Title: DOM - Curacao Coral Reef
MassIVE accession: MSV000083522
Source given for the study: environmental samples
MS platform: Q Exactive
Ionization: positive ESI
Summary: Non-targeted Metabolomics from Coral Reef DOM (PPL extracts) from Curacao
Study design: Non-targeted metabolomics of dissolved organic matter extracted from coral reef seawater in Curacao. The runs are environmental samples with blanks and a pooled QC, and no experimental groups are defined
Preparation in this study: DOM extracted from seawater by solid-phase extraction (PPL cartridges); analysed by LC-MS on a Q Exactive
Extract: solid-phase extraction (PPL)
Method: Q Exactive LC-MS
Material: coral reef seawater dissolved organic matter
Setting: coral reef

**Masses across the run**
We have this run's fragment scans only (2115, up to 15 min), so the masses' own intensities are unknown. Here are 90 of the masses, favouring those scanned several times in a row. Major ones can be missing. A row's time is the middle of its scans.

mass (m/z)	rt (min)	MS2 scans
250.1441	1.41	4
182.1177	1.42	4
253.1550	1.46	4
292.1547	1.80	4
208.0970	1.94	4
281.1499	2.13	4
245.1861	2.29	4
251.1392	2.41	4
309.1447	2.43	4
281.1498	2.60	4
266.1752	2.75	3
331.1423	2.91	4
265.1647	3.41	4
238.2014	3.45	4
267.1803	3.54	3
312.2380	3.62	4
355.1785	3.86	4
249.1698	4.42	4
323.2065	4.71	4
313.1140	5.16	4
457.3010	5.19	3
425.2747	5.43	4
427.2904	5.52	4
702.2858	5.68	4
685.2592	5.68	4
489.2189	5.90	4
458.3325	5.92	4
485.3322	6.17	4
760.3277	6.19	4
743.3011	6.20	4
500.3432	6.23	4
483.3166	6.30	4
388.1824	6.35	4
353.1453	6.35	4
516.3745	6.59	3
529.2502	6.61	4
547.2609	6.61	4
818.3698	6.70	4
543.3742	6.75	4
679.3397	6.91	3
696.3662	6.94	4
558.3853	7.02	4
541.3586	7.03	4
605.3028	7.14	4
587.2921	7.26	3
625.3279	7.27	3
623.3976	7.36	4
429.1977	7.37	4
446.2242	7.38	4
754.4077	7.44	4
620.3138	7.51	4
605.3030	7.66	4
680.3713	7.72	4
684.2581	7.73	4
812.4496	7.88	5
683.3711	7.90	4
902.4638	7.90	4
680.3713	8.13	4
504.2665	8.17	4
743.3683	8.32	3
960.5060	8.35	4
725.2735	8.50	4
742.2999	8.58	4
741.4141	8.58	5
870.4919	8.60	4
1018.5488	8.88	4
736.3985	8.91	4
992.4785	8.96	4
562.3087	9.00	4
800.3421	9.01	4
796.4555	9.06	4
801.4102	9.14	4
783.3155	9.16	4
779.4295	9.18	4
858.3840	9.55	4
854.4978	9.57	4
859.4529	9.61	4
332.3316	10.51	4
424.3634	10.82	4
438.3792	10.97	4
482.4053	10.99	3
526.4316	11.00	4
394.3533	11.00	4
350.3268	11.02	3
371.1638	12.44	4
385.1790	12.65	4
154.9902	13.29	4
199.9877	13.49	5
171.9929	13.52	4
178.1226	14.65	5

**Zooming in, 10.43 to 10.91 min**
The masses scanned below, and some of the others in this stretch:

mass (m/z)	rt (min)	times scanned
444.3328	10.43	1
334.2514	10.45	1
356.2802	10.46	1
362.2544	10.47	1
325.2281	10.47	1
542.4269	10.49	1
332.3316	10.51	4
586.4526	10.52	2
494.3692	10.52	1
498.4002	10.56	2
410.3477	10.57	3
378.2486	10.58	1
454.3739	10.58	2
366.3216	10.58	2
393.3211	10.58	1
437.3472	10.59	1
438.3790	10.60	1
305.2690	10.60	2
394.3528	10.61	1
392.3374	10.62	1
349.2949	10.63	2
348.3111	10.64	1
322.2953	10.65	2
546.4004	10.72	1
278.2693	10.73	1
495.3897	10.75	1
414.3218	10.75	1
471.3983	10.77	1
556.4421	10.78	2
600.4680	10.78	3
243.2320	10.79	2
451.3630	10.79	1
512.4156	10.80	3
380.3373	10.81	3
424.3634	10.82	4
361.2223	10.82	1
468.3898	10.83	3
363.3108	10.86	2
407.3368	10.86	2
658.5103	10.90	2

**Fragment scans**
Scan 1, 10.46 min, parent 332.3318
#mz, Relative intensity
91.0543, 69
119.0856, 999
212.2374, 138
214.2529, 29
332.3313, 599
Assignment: Composition C23H42N+; not identified further. Class: Benzene and substituted derivatives.
Peak assignments:
91.0543 C7H7+
119.0856 C9H11+
212.2374 C14H30N+ (C9H12 lost)
332.3313 C23H42N+ precursor

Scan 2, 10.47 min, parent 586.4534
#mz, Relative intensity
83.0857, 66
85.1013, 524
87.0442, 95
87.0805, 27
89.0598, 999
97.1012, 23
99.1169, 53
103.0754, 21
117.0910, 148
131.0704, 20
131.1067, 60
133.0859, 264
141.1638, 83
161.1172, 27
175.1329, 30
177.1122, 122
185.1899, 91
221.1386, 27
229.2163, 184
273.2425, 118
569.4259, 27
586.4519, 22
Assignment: [M+NH4]+ of C29H60O10; a weak lead is CCCCCCCCCCCOCCOCCOCCOCCOCCOCCOCCOCCOCCO or something close to it. Class: Organooxygen compounds.
Peak assignments:
83.0857 C6H11+
85.1013 C6H13+
87.0442 C4H7O2+
89.0598 C4H9O2+
99.1169 C7H15+
117.0910 C6H13O2+
131.1067 C7H15O2+
133.0859 C6H13O3+
141.1638 C10H21+
177.1122 C8H17O4+
185.1899 C12H25O+
229.2163 C14H29O2+
273.2425 C16H33O3+
586.4519 C29H64NO10+ precursor

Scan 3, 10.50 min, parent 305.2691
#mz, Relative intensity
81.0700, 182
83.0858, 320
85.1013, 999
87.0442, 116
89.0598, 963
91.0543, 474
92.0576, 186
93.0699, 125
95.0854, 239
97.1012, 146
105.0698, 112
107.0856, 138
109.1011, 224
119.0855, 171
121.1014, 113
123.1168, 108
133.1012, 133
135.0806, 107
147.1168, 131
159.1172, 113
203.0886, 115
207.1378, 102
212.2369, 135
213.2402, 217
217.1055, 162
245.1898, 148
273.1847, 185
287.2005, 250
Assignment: Ion C17H37O4+, likely [M+H]+ of C17H36O4; structure open.
Peak assignments:
81.0700 C6H9+
83.0858 C6H11+
85.1013 C6H13+
87.0442 C4H7O2+
91.0543 C7H7+
93.0699 C7H9+
95.0854 C7H11+
97.1012 C7H13+
105.0698 C8H9+
107.0856 C8H11+
109.1011 C8H13+
119.0855 C9H11+
121.1014 C9H13+
123.1168 C9H15+
133.1012 C10H13+
147.1168 C11H15+

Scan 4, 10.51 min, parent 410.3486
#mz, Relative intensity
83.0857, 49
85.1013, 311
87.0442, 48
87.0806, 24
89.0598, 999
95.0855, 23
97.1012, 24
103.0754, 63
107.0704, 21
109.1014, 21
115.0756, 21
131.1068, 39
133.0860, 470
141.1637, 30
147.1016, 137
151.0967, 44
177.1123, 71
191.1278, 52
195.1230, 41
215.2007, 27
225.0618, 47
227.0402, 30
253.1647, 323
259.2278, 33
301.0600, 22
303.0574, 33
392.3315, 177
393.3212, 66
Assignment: Ion C21H48NO6+, likely [M+NH4]+ of C21H44O6; structure open. Class: Organooxygen compounds.
Candidates for C21H44O6 [M+NH4]+, with the chance of each:
0.11 2-[2-[2-[2-(2-undecoxyethoxy)ethoxy]ethoxy]ethoxy]ethanol, CCCCCCCCCCCOCCOCCOCCOCCOCCO
0.06 CCCCCCCCCCOCC(C)OCCOCCOCCOCCO (in silico)
0.05 CCCCCCCCCCOCCCOCCOCCOCCOCCO (in silico)
0.78 something else
Peak assignments:
83.0857 C6H11+
85.1013 C6H13+
87.0442 C4H7O2+
103.0754 C5H11O2+
147.1016 C7H15O3+
151.0967 C6H15O4+
191.1278 C9H19O4+
195.1230 C8H19O5+
253.1647 C11H25O6+ (C10H23N lost)
393.3212 C21H45O6+ (NH3 lost)

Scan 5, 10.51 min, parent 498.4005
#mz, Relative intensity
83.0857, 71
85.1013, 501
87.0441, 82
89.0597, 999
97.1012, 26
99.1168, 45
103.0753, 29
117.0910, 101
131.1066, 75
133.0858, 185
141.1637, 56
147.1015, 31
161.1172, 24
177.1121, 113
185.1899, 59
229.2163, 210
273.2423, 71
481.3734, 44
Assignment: [M+NH4]+ of C25H52O8; a weak lead is CCCCCCCCCCCOCCOCCOCCOCCOCCOCCOCCO or something close to it. Class: Organooxygen compounds.
Peak assignments:
83.0857 C6H11+
85.1013 C6H13+
87.0441 C4H7O2+
89.0597 C4H9O2+
99.1168 C7H15+
117.0910 C6H13O2+
131.1066 C7H15O2+
133.0858 C6H13O3+
141.1637 C10H21+
177.1121 C8H17O4+
185.1899 C12H25O+
229.2163 C14H29O2+
273.2423 C16H33O3+
481.3734 C25H53O8+ (NH3 lost)

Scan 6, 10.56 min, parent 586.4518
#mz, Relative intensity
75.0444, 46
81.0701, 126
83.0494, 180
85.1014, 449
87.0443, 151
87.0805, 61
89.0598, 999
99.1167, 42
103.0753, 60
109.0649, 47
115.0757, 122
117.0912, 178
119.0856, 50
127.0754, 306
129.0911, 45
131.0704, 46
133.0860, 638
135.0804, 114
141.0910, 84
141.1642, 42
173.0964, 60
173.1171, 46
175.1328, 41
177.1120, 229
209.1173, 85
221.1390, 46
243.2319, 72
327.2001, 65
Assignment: Ion C29H64NO10+, likely [M+NH4]+ of C29H60O10; structure open. Class: Organooxygen compounds.
Candidates for C29H60O10 [M+NH4]+, with the chance of each:
0.38 CCCCCCCCCCCOCCOCCOCCOCCOCCOCCOCCOCCOCCO
0.62 something else
Peak assignments:
75.0444 C3H7O2+
81.0701 C6H9+
83.0494 C5H7O+
85.1014 C6H13+
87.0443 C4H7O2+
87.0805 C5H11O+
89.0598 C4H9O2+
99.1167 C7H15+
103.0753 C5H11O2+
109.0649 C7H9O+
115.0757 C6H11O2+
117.0912 C6H13O2+
119.0856 C9H11+
127.0754 C7H11O2+
129.0911 C7H13O2+
131.0704 C6H11O3+
133.0860 C6H13O3+
135.0804 C9H11O+
141.0910 C8H13O2+
141.1642 C10H21+
173.0964 C12H13O+
173.1171 C9H17O3+
175.1328 C9H19O3+
177.1120 C8H17O4+
209.1173 C12H17O3+
221.1390 C10H21O5+
243.2319 C15H31O2+
327.2001 C14H31O8+

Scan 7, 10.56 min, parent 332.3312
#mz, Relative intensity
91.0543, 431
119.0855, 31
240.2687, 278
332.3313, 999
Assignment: Benzyl-dimethyl-tetradecylammonium, CCCCCCCCCCCCCC[N+](C)(C)Cc1ccccc1 or a close isomer (C23H42N, [M]+). Class: Benzene and substituted derivatives.
Candidates for C23H42N [M]+, with the chance of each:
0.49 Benzyl-dimethyl-tetradecylammonium, CCCCCCCCCCCCCC[N+](C)(C)Cc1ccccc1
0.51 something else
Peak assignments:
91.0543 C7H7+
119.0855 C9H11+
240.2687 C16H34N+ (C7H8 lost)
332.3313 C23H42N+ precursor

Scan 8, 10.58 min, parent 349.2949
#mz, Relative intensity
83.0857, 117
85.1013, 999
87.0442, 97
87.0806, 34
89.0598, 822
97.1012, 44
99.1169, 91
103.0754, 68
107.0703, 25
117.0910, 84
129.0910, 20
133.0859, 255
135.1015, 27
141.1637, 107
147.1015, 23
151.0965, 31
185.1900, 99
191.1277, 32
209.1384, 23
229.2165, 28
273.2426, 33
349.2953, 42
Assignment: Composition C19H41O5+; not identified further. Class: Organooxygen compounds.
Peak assignments:
83.0857 C6H11+
85.1013 C6H13+
87.0442 C4H7O2+
97.1012 C7H13+
99.1169 C7H15+
103.0754 C5H11O2+
117.0910 C6H13O2+
141.1637 C10H21+
185.1900 C12H25O+ (C7H16O4 lost)
349.2953 C19H41O5+ precursor

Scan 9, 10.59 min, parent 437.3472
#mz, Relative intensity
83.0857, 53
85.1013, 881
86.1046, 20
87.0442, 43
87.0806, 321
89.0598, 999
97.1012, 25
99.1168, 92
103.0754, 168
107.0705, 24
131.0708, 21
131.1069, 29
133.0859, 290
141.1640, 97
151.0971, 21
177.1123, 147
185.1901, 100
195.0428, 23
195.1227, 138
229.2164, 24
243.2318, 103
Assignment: [M+H]+ of C23H48O7; a weak lead is CCCCCCCCCCCOCCOCCOCCOCCOCCOCCO or something close to it. Class: Organooxygen compounds.
Peak assignments:
83.0857 C6H11+
85.1013 C6H13+
87.0442 C4H7O2+
87.0806 C5H11O+
89.0598 C4H9O2+
99.1168 C7H15+
103.0754 C5H11O2+
133.0859 C6H13O3+
141.1640 C10H21+
177.1123 C8H17O4+
185.1901 C12H25O+
195.1227 C8H19O5+
243.2318 C15H31O2+ (C8H18O5 lost)

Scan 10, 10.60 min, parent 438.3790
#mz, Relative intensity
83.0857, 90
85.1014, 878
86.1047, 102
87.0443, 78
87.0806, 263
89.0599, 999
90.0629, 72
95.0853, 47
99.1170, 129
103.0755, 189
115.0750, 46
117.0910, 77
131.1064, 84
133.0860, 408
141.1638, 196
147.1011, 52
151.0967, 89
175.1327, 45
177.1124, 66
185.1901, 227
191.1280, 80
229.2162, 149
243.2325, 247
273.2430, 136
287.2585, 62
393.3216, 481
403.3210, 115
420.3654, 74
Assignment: Mass differences fit C2H7N to 393.3216. Low-mass fragments fit 141.1638 C10H21+, 133.0860 C6H13O3+, 117.0910 C6H13O2+, 103.0755 C5H11O2+, 99.1170 C7H15+, 89.0599 C4H9O2+, 87.0806 C5H11O+, 87.0443 C4H7O2+, 85.1014 C6H13+, 83.0857 C6H11+. Possible markers: 133.0860 (polyethylene glycol unit), 89.0599 (polyethylene glycol unit).

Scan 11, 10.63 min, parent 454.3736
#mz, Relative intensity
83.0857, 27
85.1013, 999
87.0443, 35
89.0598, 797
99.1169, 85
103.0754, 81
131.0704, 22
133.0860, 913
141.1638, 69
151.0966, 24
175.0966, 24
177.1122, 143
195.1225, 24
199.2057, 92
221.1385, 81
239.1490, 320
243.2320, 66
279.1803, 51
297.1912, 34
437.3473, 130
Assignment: Elutes with scan 9, and the two masses fit one molecule, C23H48O7, as [M+H]+ there and [M+NH4]+ here. The ion is then C23H52NO7+.
Candidates for C23H48O7 [M+NH4]+, with the chance of each:
0.10 CCCCCCCCCCCOCCOCCOCCOCCOCCOCCO
0.10 CCCCCCCCCCOCC(C)OCCOCCOCCOCCOCCO (in silico)
0.80 something else
Peak assignments:
85.1013 C6H13+
89.0598 C4H9O2+
99.1169 C7H15+
103.0754 C5H11O2+
133.0860 C6H13O3+
141.1638 C10H21+
177.1122 C8H17O4+
199.2057 C13H27O+
221.1385 C10H21O5+
239.1490 C10H23O6+
243.2320 C15H31O2+
437.3473 C23H49O7+ (NH3 lost)

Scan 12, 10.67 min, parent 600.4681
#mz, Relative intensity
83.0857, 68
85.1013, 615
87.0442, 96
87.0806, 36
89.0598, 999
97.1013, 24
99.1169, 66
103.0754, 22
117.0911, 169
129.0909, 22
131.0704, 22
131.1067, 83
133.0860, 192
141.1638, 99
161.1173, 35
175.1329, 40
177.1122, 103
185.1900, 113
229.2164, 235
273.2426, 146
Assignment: [M+NH4]+ of C30H62O10; probably Polidocanol, CCCCCCCCCCCCOCCOCCOCCOCCOCCOCCOCCOCCOCCO or a near isomer. Class: Organooxygen compounds.
Peak assignments:
83.0857 C6H11+
85.1013 C6H13+
87.0442 C4H7O2+
89.0598 C4H9O2+
99.1169 C7H15+
117.0911 C6H13O2+
131.1067 C7H15O2+
133.0860 C6H13O3+
141.1638 C10H21+
177.1122 C8H17O4+
185.1900 C12H25O+
229.2164 C14H29O2+
273.2426 C16H33O3+

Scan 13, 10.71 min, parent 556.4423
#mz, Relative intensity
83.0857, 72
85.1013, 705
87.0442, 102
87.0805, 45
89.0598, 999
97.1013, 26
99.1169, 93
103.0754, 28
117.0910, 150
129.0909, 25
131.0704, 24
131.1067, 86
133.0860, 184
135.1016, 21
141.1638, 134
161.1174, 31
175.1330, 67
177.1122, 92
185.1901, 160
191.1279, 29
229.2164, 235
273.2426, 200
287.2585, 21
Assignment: [M+NH4]+ of C28H58O9; a weak lead is Octaethylene glycol monododecyl ether, CCCCCCCCCCCCOCCOCCOCCOCCOCCOCCOCCOCCO or something close to it. Class: Organooxygen compounds.
Peak assignments:
83.0857 C6H11+
85.1013 C6H13+
87.0442 C4H7O2+
87.0805 C5H11O+
89.0598 C4H9O2+
99.1169 C7H15+
117.0910 C6H13O2+
131.1067 C7H15O2+
133.0860 C6H13O3+
141.1638 C10H21+
175.1330 C9H19O3+
177.1122 C8H17O4+
185.1901 C12H25O+
229.2164 C14H29O2+
273.2426 C16H33O3+

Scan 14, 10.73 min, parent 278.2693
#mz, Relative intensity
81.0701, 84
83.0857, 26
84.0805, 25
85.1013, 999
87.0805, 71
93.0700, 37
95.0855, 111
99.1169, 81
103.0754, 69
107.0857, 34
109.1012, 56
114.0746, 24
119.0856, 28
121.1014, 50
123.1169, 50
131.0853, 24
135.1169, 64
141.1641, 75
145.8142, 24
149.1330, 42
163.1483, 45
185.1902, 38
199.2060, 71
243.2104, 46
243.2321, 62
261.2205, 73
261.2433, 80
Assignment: Ion C15H36NO3+, likely [M+NH4]+ of C15H32O3; structure open.
Candidates for C15H32O3 [M+NH4]+, with the chance of each:
0.19 CCCCCCCCCCOCCOCC(C)O (in silico)
0.81 something else
Peak assignments:
81.0701 C6H9+
85.1013 C6H13+
87.0805 C5H11O+
95.0855 C7H11+
99.1169 C7H15+
103.0754 C5H11O2+
109.1012 C8H13+
121.1014 C9H13+
123.1169 C9H15+
135.1169 C10H15+
141.1641 C10H21+
149.1330 C11H17+
199.2060 C13H27O+
243.2321 C15H31O2+ (H2O + NH3 lost)
261.2433 C15H33O3+ (NH3 lost)

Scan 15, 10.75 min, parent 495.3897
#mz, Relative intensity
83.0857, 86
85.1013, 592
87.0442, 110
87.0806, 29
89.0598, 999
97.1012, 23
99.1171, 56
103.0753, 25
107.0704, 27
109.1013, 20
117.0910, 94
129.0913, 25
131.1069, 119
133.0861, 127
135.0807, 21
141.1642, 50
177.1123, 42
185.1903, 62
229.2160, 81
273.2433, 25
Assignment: Composition C26H55O8+; not identified further. Class: Organooxygen compounds.
Peak assignments:
83.0857 C6H11+
85.1013 C6H13+
87.0442 C4H7O2+
89.0598 C4H9O2+
99.1171 C7H15+
117.0910 C6H13O2+
131.1069 C7H15O2+
133.0861 C6H13O3+
141.1642 C10H21+
177.1123 C8H17O4+
185.1903 C12H25O+
229.2160 C14H29O2+

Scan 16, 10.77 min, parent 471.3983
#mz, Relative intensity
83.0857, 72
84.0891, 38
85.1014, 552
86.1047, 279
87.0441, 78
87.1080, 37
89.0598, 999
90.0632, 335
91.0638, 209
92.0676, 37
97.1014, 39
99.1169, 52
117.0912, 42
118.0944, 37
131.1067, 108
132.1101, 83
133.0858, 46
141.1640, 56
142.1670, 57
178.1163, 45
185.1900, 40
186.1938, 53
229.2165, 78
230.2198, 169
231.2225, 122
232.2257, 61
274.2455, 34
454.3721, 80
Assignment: Low-mass fragments fit 141.1640 C10H21+, 131.1067 C7H15O2+, 99.1169 C7H15+, 89.0598 C4H9O2+, 87.0441 C4H7O2+, 85.1014 C6H13+, 83.0857 C6H11+. Possible markers: 89.0598 (polyethylene glycol unit).

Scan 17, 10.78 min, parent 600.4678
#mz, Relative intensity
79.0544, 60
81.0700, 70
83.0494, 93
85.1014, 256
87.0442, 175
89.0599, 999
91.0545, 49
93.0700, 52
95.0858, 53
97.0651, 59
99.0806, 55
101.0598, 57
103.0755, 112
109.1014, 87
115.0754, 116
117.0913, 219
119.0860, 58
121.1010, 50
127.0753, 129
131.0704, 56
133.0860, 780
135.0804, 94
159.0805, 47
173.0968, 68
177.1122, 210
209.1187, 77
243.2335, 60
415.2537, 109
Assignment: [M+NH4]+ of C30H62O10; probably Polidocanol, CCCCCCCCCCCCOCCOCCOCCOCCOCCOCCOCCOCCOCCO or a near isomer.
Candidates for C30H62O10 [M+NH4]+, with the chance of each:
0.26 Polidocanol, CCCCCCCCCCCCOCCOCCOCCOCCOCCOCCOCCOCCOCCO
0.74 something else
Peak assignments:
79.0544 C6H7+
81.0700 C6H9+
83.0494 C5H7O+
85.1014 C6H13+
87.0442 C4H7O2+
89.0599 C4H9O2+
91.0545 C7H7+
93.0700 C7H9+
95.0858 C7H11+
97.0651 C6H9O+
99.0806 C6H11O+
101.0598 C5H9O2+
103.0755 C5H11O2+
109.1014 C8H13+
115.0754 C6H11O2+
117.0913 C6H13O2+
119.0860 C9H11+
121.1010 C9H13+
127.0753 C7H11O2+
131.0704 C6H11O3+
133.0860 C6H13O3+
135.0804 C9H11O+
159.0805 C11H11O+
173.0968 C12H13O+
177.1122 C8H17O4+
415.2537 C18H39O10+ (C12H27N lost)

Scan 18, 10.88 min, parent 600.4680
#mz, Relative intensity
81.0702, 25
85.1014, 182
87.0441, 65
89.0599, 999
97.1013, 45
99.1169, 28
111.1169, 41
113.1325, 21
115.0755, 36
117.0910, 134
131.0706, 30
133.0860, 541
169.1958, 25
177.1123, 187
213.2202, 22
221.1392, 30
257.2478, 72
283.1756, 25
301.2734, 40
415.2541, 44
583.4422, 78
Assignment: Ion C30H66NO10+, likely [M+NH4]+ of C30H62O10; structure open. Class: Organooxygen compounds.
Candidates for C30H62O10 [M+NH4]+, with the chance of each:
0.51 CCCCCCCCCCOCC(C)OCC(C)OCCOCCOCCOCCOCCOCCOCCO
0.03 Polidocanol, CCCCCCCCCCCCOCCOCCOCCOCCOCCOCCOCCOCCOCCO
0.46 something else
Peak assignments:
85.1014 C6H13+
87.0441 C4H7O2+
89.0599 C4H9O2+
97.1013 C7H13+
111.1169 C8H15+
117.0910 C6H13O2+
133.0860 C6H13O3+
177.1123 C8H17O4+
257.2478 C16H33O2+
415.2541 C18H39O10+ (C12H27N lost)
583.4422 C30H63O10+ (NH3 lost)

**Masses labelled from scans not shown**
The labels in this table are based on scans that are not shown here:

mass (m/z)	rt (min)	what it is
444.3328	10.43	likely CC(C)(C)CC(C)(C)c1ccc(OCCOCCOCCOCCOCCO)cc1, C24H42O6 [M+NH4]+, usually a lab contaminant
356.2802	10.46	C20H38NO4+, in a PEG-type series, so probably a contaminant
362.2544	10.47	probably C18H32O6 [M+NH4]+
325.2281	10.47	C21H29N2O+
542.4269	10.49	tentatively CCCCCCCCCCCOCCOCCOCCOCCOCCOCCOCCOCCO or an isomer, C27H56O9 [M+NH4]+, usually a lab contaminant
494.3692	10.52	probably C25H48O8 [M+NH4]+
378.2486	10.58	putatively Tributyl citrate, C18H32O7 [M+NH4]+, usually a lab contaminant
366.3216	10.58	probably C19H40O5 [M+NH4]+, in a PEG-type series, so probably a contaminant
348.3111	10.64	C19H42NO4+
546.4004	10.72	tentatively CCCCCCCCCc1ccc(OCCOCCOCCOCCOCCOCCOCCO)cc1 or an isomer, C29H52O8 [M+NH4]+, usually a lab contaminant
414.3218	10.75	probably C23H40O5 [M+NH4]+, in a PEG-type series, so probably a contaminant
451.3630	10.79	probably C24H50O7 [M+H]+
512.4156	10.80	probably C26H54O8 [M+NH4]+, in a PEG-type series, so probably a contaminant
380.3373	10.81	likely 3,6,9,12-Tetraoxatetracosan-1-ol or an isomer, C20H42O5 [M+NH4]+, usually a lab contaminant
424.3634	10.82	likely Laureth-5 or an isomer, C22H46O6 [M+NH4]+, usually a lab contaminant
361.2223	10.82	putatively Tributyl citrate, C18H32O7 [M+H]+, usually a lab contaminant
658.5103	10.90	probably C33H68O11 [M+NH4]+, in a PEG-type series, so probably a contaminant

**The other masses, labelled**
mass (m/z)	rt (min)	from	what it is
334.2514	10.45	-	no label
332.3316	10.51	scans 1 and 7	Benzyl-dimethyl-tetradecylammonium or an isomer, C23H42N [M]+, usually a lab contaminant
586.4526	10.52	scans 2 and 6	tentatively CCCCCCCCCCCOCCOCCOCCOCCOCCOCCOCCOCCOCCO or an isomer, C29H60O10 [M+NH4]+, usually a lab contaminant
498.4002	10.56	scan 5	tentatively CCCCCCCCCCCOCCOCCOCCOCCOCCOCCOCCO or an isomer, C25H52O8 [M+NH4]+, usually a lab contaminant
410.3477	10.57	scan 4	probably C21H44O6 [M+NH4]+, in a PEG-type series, so probably a contaminant
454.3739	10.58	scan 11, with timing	probably [M+NH4]+ of the molecule that gives 437.3472 (tentatively CCCCCCCCCCCOCCOCCOCCOCCOCCOCCO or an isomer), usually a lab contaminant
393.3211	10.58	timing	probably [M+H]+ of the molecule that gives 410.3477 (C21H44O6), in a PEG-type series, so probably a contaminant
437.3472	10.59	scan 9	tentatively CCCCCCCCCCCOCCOCCOCCOCCOCCOCCO or an isomer, C23H48O7 [M+H]+, usually a lab contaminant
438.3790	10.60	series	probably an ethoxylated polymer, one of a series 44.026 Da apart in neutral mass
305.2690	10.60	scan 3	probably C17H36O4 [M+H]+, in a PEG-type series, so probably a contaminant
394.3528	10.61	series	probably an ethoxylated polymer, one of a series 44.026 Da apart in neutral mass
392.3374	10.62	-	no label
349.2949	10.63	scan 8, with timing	probably [M+H]+ of the molecule that gives 366.3216 (C19H40O5), in a PEG-type series, so probably a contaminant
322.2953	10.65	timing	probably [M+NH4]+ of the molecule that gives 305.2690 (C17H36O4), in a PEG-type series, so probably a contaminant
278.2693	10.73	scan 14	probably C15H32O3 [M+NH4]+, in a PEG-type series, so probably a contaminant
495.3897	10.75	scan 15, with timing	probably [M+H]+ of the molecule that gives 512.4156 (C26H54O8), in a PEG-type series, so probably a contaminant
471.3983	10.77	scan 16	no label
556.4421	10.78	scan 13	tentatively Octaethylene glycol monododecyl ether or an isomer, C28H58O9 [M+NH4]+, usually a lab contaminant
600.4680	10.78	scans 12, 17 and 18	likely Polidocanol or an isomer, C30H62O10 [M+NH4]+, usually a lab contaminant
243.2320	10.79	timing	probably [M+H-H2O]+ of the molecule that gives 278.2693 (C15H32O3), in a PEG-type series, so probably a contaminant
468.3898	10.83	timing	probably [M+NH4]+ of the molecule that gives 451.3630 (C24H50O7)
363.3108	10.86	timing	probably [M+H]+ of the molecule that gives 380.3373 (likely 3,6,9,12-Tetraoxatetracosan-1-ol or an isomer), usually a lab contaminant
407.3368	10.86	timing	probably [M+H]+ of the molecule that gives 424.3634 (likely Laureth-5 or an isomer), usually a lab contaminant

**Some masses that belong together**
- At 10.57 min, 2 masses probably come from one molecule, C21H44O6, in a PEG-type series, so probably a contaminant: 410.3477 [M+NH4]+ and 393.3211 [M+H]+.
- At 10.58 min, 2 masses probably come from one molecule, C19H40O5, in a PEG-type series, so probably a contaminant: 366.3216 [M+NH4]+ and 349.2949 [M+H]+.
- At 10.59 min, 2 masses probably come from one molecule, tentatively CCCCCCCCCCCOCCOCCOCCOCCOCCOCCO or an isomer (C23H48O7), usually a lab contaminant: 437.3472 [M+H]+ and 454.3739 [M+NH4]+.
- At 10.60 min, 2 masses probably come from one molecule, C17H36O4, in a PEG-type series, so probably a contaminant: 305.2690 [M+H]+ and 322.2953 [M+NH4]+.
- At 10.73 min, 2 masses probably come from one molecule, C15H32O3, in a PEG-type series, so probably a contaminant: 278.2693 [M+NH4]+ and 243.2320 [M+H-H2O]+.
- At 10.79 min, 2 masses probably come from one molecule, C24H50O7: 451.3630 [M+H]+ and 468.3898 [M+NH4]+.
- At 10.80 min, 2 masses probably come from one molecule, C26H54O8, in a PEG-type series, so probably a contaminant: 512.4156 [M+NH4]+ and 495.3897 [M+H]+.
- At 10.81 min, 2 masses probably come from one molecule, likely 3,6,9,12-Tetraoxatetracosan-1-ol or an isomer (C20H42O5), usually a lab contaminant: 380.3373 [M+NH4]+ and 363.3108 [M+H]+.
- At 10.82 min, 2 masses probably come from one molecule, likely Laureth-5 or an isomer (C22H46O6), usually a lab contaminant: 424.3634 [M+NH4]+ and 407.3368 [M+H]+.